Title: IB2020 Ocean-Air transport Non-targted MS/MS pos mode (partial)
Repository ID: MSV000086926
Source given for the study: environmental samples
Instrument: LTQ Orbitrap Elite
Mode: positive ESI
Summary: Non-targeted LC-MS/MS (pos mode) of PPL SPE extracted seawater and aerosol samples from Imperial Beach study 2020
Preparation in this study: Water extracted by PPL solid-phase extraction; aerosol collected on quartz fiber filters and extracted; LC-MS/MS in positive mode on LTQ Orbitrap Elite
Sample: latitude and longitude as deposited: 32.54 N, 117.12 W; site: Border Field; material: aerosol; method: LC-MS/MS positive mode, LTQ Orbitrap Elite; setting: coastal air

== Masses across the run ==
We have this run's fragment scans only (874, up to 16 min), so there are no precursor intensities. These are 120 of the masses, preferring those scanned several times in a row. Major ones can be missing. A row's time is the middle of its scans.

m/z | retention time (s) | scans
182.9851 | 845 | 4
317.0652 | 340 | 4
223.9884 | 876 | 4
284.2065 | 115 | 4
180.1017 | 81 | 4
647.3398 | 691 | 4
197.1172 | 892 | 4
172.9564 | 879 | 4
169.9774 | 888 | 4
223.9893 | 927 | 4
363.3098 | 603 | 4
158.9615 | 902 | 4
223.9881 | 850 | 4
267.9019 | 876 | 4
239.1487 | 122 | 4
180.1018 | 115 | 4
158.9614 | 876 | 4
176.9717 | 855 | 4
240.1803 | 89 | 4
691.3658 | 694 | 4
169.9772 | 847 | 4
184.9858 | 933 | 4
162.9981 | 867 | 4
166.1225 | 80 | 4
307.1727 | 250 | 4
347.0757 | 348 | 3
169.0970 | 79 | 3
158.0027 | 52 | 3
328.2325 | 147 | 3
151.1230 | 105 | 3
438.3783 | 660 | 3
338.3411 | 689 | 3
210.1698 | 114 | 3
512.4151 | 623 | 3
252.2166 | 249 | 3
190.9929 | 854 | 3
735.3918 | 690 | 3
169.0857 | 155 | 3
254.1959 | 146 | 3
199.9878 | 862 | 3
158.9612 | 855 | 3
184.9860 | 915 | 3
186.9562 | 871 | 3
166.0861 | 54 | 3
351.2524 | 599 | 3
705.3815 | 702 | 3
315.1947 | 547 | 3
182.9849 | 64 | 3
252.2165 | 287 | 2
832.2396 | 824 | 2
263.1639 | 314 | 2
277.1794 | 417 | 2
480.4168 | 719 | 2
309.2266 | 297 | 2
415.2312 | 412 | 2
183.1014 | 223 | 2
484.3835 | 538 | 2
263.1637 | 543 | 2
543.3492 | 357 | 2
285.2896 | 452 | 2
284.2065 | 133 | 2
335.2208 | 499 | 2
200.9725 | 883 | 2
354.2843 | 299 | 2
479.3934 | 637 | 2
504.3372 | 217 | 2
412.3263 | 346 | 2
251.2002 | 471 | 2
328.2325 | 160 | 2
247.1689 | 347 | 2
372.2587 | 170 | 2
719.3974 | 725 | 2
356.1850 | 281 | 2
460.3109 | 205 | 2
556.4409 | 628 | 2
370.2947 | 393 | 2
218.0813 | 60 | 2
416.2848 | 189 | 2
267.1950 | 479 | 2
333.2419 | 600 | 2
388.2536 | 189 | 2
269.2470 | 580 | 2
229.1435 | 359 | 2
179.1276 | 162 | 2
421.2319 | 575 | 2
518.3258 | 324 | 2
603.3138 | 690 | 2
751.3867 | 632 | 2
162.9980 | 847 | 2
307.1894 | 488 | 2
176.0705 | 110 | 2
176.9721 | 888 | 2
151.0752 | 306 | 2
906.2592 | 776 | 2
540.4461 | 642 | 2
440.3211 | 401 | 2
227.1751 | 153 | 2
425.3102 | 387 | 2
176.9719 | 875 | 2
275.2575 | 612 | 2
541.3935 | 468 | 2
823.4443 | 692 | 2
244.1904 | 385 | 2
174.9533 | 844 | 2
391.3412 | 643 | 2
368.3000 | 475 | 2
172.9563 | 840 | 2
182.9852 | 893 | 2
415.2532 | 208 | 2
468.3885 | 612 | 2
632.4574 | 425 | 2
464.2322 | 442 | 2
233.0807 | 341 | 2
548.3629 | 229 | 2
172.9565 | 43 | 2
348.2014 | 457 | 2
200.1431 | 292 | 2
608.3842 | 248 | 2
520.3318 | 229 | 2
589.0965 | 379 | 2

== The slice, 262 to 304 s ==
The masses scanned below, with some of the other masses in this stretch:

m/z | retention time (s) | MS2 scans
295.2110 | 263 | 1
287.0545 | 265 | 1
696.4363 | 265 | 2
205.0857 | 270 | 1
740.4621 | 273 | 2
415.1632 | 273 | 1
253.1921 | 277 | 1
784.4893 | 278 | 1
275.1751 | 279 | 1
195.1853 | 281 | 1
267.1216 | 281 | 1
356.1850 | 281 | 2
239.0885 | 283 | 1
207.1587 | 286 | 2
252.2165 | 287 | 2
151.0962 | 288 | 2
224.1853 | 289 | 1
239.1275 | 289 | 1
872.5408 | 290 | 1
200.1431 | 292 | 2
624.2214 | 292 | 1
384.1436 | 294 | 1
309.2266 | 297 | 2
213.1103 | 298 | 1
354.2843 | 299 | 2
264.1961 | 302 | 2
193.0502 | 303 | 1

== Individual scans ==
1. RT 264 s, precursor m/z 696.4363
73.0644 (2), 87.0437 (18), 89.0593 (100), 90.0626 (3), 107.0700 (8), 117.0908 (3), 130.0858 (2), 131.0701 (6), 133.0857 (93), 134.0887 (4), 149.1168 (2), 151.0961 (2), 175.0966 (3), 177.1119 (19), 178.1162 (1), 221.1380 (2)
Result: Likely HO-PEG15-OH, OCCOCCOCCOCCOCCOCCOCCOCCOCCOCCOCCOCCOCCOCCOCCO (C30H62O16, [M+NH4]+). (p = 0.89).
Annotated peaks:
- 87.0437 C4H7O2+
- 89.0593 C4H9O2+ (*CCOCCO)
- 107.0700 C4H11O3+ (*OCCOCCO)
- 131.0701 C6H11O3+
- 133.0857 C6H13O3+ (*CCOCCOCCO)
- 177.1119 C8H17O4+ (*CCOCCOCCOCCO)
Chance of each structure for C30H62O16 [M+NH4]+:
- HO-PEG15-OH, OCCOCCOCCOCCOCCOCCOCCOCCOCCOCCOCCOCCOCCOCCOCCO 0.89
- none of these 0.11

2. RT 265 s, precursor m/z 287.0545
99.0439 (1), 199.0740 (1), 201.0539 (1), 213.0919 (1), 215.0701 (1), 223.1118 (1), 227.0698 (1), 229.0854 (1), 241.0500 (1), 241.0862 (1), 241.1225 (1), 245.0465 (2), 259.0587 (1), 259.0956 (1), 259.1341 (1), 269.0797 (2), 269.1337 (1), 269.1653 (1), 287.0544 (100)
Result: Tentative composition C15H11O6+.

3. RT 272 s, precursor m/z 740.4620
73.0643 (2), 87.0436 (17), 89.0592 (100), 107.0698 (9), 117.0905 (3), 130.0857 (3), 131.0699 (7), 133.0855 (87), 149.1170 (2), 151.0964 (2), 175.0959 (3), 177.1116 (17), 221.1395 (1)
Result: Likely HO-PEG16-OH, OCCOCCOCCOCCOCCOCCOCCOCCOCCOCCOCCOCCOCCOCCOCCOCCO (C32H66O17, [M+NH4]+). (p = 0.84).
Annotated peaks:
- 87.0436 C4H7O2+
- 89.0592 C4H9O2+ (*CCOCCO)
- 107.0698 C4H11O3+ (*OCCOCCO)
- 131.0699 C6H11O3+
- 133.0855 C6H13O3+ (*CCOCCOCCO)
- 177.1116 C8H17O4+ (*CCOCCOCCOCCO)
Chance of each structure for C32H66O17 [M+NH4]+:
- HO-PEG16-OH, OCCOCCOCCOCCOCCOCCOCCOCCOCCOCCOCCOCCOCCOCCOCCOCCO 0.84
- none of these 0.16

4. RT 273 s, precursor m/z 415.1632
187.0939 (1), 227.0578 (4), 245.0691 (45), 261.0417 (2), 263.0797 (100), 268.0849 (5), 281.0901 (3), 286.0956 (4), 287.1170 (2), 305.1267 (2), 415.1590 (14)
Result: Likely metal adduct ion. (p = 0.54)

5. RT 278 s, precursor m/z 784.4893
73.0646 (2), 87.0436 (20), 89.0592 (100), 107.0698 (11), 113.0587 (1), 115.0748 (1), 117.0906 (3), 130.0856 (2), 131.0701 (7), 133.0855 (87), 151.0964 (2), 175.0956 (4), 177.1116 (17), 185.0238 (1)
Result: Likely HO-PEG17-OH, OCCOCCOCCOCCOCCOCCOCCOCCOCCOCCOCCOCCOCCOCCOCCOCCOCCO (C34H70O18, [M+NH4]+). (p = 0.87). Class: Organooxygen compounds.
Annotated peaks:
- 87.0436 C4H7O2+
- 89.0592 C4H9O2+ (*CCOCCO)
- 107.0698 C4H11O3+ (*OCCOCCO)
- 131.0701 C6H11O3+
- 133.0855 C6H13O3+ (*CCOCCOCCO)
- 177.1116 C8H17O4+ (*CCOCCOCCOCCO)
Chance of each structure for C34H70O18 [M+NH4]+:
- HO-PEG17-OH, OCCOCCOCCOCCOCCOCCOCCOCCOCCOCCOCCOCCOCCOCCOCCOCCOCCO 0.87
- none of these 0.13

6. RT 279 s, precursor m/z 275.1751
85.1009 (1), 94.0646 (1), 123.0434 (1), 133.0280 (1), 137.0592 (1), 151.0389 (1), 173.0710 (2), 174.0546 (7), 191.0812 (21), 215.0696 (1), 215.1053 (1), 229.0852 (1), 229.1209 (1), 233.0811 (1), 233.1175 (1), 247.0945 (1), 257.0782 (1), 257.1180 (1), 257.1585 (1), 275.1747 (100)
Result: Ion C16H23N2O2+, likely [M+H]+ of C16H22N2O2; structure open. (p = 0.85).
Annotated peaks:
- 94.0646 C6H8N+
- 123.0434 C7H7O2+
- 137.0592 C8H9O2+
- 173.0710 C10H9N2O+
- 174.0546 C10H8NO2+
- 191.0812 C10H11N2O2+ (loss of C6H12)
- 215.1053 C14H15O2+ (loss of C2H8N2)
- 229.1209 C15H17O2+ (loss of CH6N2)
- 275.1747 C16H23N2O2+ (precursor)

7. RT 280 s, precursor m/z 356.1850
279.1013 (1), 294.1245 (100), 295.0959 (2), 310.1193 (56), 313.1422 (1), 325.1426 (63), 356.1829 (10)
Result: [M+H]+ of Glaucine (C21H25NO4); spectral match. c1(OC)cc2c3c(c1OC)-c1cc(OC)c(OC)cc1CC3N(C)CC2. (Alkaloids and derivatives / Aporphines).
Annotated peaks:
- 279.1013 C18H15O3+
- 294.1245 C19H18O3+•
- 310.1193 C19H18O4+•
- 313.1422 C19H21O4+ (loss of C2H5N)
- 325.1426 C20H21O4+ (loss of CH5N)
- 356.1829 C21H26NO4+ (precursor)

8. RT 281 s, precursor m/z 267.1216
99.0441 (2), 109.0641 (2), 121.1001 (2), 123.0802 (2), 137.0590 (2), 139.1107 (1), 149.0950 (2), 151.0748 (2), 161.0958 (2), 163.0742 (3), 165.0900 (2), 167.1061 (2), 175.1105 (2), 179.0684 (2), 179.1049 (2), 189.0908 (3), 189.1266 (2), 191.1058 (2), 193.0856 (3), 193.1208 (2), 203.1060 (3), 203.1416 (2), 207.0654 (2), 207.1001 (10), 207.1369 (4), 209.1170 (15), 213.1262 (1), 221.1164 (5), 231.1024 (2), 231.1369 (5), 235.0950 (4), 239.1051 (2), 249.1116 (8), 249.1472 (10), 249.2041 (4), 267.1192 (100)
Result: Neutral losses: H2O to 249.1116, CH4O to 235.0950, CH2O2 to 221.1164, C2H4O2 to 207.1001. Low-mass fragments fit 123.0802 C8H11O+, 109.0641 C7H9O+, 99.0441 C5H7O2+.

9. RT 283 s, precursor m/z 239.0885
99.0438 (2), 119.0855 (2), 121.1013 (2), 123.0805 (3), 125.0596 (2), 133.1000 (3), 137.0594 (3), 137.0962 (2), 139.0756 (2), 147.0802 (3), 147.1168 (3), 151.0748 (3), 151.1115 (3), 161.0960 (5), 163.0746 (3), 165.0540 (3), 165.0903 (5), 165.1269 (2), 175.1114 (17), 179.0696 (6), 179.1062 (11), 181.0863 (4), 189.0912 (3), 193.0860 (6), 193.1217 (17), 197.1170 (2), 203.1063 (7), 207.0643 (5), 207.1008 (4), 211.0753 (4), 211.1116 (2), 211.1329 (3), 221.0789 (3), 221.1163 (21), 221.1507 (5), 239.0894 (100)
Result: Tentative composition C10H16NaO5+. This spectrum alone may not be enough to confirm it.

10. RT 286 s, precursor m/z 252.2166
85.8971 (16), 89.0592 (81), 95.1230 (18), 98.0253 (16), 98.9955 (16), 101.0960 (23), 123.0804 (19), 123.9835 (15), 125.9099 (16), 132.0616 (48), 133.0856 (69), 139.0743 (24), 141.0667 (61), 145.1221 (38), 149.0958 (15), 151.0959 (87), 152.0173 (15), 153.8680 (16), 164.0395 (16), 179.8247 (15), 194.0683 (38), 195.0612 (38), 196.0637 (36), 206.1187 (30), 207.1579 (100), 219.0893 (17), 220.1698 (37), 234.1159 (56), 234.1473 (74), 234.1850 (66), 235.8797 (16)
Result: Ion C12H30NO4+, likely [M+NH4]+ of C12H26O4; structure open.

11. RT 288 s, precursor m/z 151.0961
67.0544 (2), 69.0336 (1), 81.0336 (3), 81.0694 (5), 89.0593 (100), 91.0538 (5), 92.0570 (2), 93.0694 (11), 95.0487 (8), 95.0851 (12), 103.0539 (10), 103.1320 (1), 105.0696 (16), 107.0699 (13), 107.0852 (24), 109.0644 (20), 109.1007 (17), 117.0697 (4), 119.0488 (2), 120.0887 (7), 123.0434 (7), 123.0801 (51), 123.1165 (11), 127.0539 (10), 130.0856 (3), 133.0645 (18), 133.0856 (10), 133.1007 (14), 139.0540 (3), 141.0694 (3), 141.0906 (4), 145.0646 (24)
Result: The ion is C6H15O4+. Possibly formed in the source.

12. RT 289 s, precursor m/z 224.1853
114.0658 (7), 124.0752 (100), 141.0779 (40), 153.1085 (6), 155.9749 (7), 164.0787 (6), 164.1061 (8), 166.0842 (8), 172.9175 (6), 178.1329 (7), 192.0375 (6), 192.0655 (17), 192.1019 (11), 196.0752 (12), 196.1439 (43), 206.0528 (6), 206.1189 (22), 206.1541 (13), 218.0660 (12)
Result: Tentative composition C10H26NO4+. Another ion of the same compound would help confirm this.

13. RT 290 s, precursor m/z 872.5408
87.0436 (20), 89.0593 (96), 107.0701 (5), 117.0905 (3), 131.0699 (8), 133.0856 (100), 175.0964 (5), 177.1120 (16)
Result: Likely OCCOCCOCCOCCOCCOCCOCCOCCOCCOCCOCCOCCOCCOCCOCCOCCOCCOCCOCCO (C38H78O20, [M+NH4]+). (p = 0.73). Class: Organooxygen compounds.
Annotated peaks:
- 87.0436 C4H7O2+
- 89.0593 C4H9O2+ (*CCOCCO)
- 107.0701 C4H11O3+ (*OCCOCCO)
- 131.0699 C6H11O3+
- 133.0856 C6H13O3+ (*CCOCCOCCO)
- 175.0964 C8H15O4+
- 177.1120 C8H17O4+ (*CCOCCOCCOCCO)
Chance of each structure for C38H78O20 [M+NH4]+:
- OCCOCCOCCOCCOCCOCCOCCOCCOCCOCCOCCOCCOCCOCCOCCOCCOCCOCCOCCO 0.73
- none of these 0.27

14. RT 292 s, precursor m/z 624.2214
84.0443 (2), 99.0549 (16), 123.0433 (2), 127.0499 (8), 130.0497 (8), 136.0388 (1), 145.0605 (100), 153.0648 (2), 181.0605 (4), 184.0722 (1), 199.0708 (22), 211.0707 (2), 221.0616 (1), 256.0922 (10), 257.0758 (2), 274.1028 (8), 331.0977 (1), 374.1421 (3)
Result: Low-mass fragments fit 145.0605 C5H9N2O3+, 130.0497 C5H8NO3+, 127.0499 C5H7N2O2+, 99.0549 C4H7N2O+. Formula candidates: C28H38N3O11S+ 0.13.

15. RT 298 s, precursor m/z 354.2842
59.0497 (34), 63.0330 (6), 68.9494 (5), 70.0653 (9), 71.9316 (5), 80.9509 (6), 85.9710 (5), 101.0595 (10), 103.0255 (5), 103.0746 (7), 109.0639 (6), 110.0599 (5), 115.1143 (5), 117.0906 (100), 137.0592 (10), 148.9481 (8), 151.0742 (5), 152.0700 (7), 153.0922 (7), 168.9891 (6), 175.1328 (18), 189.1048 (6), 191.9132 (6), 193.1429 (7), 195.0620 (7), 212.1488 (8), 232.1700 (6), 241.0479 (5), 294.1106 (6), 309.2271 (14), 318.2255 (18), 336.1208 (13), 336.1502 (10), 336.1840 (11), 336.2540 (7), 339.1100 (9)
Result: Ion C17H40NO6+, likely [M+NH4]+ of C17H36O6; structure open. A better scan would help confirm this. (p = 0.88).
Annotated peaks:
- 59.0497 C3H7O+
- 101.0595 C5H9O2+
- 103.0746 C5H11O2+
- 109.0639 C7H9O+
- 117.0906 C6H13O2+
- 137.0592 C8H9O2+
- 151.0742 C9H11O2+
- 175.1328 C9H19O3+
- 193.1429 C9H21O4+
- 309.2271 C15H33O6+ (loss of C2H7N)
Chance of each structure for C17H36O6 [M+NH4]+:
- CCOCC(C)OCC(C)OCC(C)OCC(C)OCC(C)O 0.15
- CCOC(C)COC(C)COC(C)COC(C)COC(C)CO 0.11
- none of these 0.74

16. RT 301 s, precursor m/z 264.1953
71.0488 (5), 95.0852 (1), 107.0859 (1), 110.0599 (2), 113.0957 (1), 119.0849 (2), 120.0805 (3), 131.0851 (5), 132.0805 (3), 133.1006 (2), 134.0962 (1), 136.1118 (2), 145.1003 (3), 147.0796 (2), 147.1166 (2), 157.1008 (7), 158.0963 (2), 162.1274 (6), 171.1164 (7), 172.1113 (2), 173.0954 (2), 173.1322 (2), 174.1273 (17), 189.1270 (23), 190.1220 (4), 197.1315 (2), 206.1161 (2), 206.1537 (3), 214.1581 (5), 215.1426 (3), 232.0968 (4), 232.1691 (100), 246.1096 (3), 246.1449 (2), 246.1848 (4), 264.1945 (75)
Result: The ion is C16H26NO2+. (p = 0.99).
Annotated peaks:
- 71.0488 C4H7O+
- 131.0851 C10H11+
- 162.1274 C11H16N+
- 171.1164 C13H15+
- 174.1273 C12H16N+ (loss of C4H10O2)
- 189.1270 C13H17O+ (loss of C3H9NO)
- 190.1220 C12H16NO+ (loss of C4H10O)
- 214.1581 C15H20N+
- 232.1691 C15H22NO+ (loss of CH4O)
- 246.1848 C16H24NO+ (loss of H2O)
- 264.1945 C16H26NO2+ (precursor)

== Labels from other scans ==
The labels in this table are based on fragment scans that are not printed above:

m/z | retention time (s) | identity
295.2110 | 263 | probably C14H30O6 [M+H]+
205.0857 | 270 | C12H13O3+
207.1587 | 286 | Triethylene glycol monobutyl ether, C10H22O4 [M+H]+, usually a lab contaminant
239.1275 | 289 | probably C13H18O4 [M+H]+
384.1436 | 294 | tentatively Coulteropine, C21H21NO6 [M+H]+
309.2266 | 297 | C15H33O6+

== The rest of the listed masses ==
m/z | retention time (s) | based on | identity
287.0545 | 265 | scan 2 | tentatively C15H11O6+
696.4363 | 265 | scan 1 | likely HO-PEG15-OH, C30H62O16 [M+NH4]+, usually a lab contaminant
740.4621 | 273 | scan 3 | likely HO-PEG16-OH, C32H66O17 [M+NH4]+, usually a lab contaminant
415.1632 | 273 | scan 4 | probably a metal adduct ion
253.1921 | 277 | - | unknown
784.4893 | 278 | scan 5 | likely HO-PEG17-OH, C34H70O18 [M+NH4]+, usually a lab contaminant
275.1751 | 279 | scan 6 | probably C16H22N2O2 [M+H]+
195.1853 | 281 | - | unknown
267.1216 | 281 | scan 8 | unknown
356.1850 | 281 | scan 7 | putatively Glaucine, C21H25NO4 [M+H]+
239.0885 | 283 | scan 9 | tentatively C10H16NaO5+
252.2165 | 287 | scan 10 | probably C12H26O4 [M+NH4]+, in a PEG-type series, so probably a contaminant
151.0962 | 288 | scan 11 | probably C6H15O4+
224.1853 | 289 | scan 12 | tentatively C10H26NO4+
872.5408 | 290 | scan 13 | likely OCCOCCOCCOCCOCCOCCOCCOCCOCCOCCOCCOCCOCCOCCOCCOCCOCCOCCOCCO, C38H78O20 [M+NH4]+, usually a lab contaminant
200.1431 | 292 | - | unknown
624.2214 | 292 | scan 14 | unknown
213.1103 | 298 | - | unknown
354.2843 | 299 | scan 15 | probably C17H36O6 [M+NH4]+
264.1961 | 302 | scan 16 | C16H26NO2+
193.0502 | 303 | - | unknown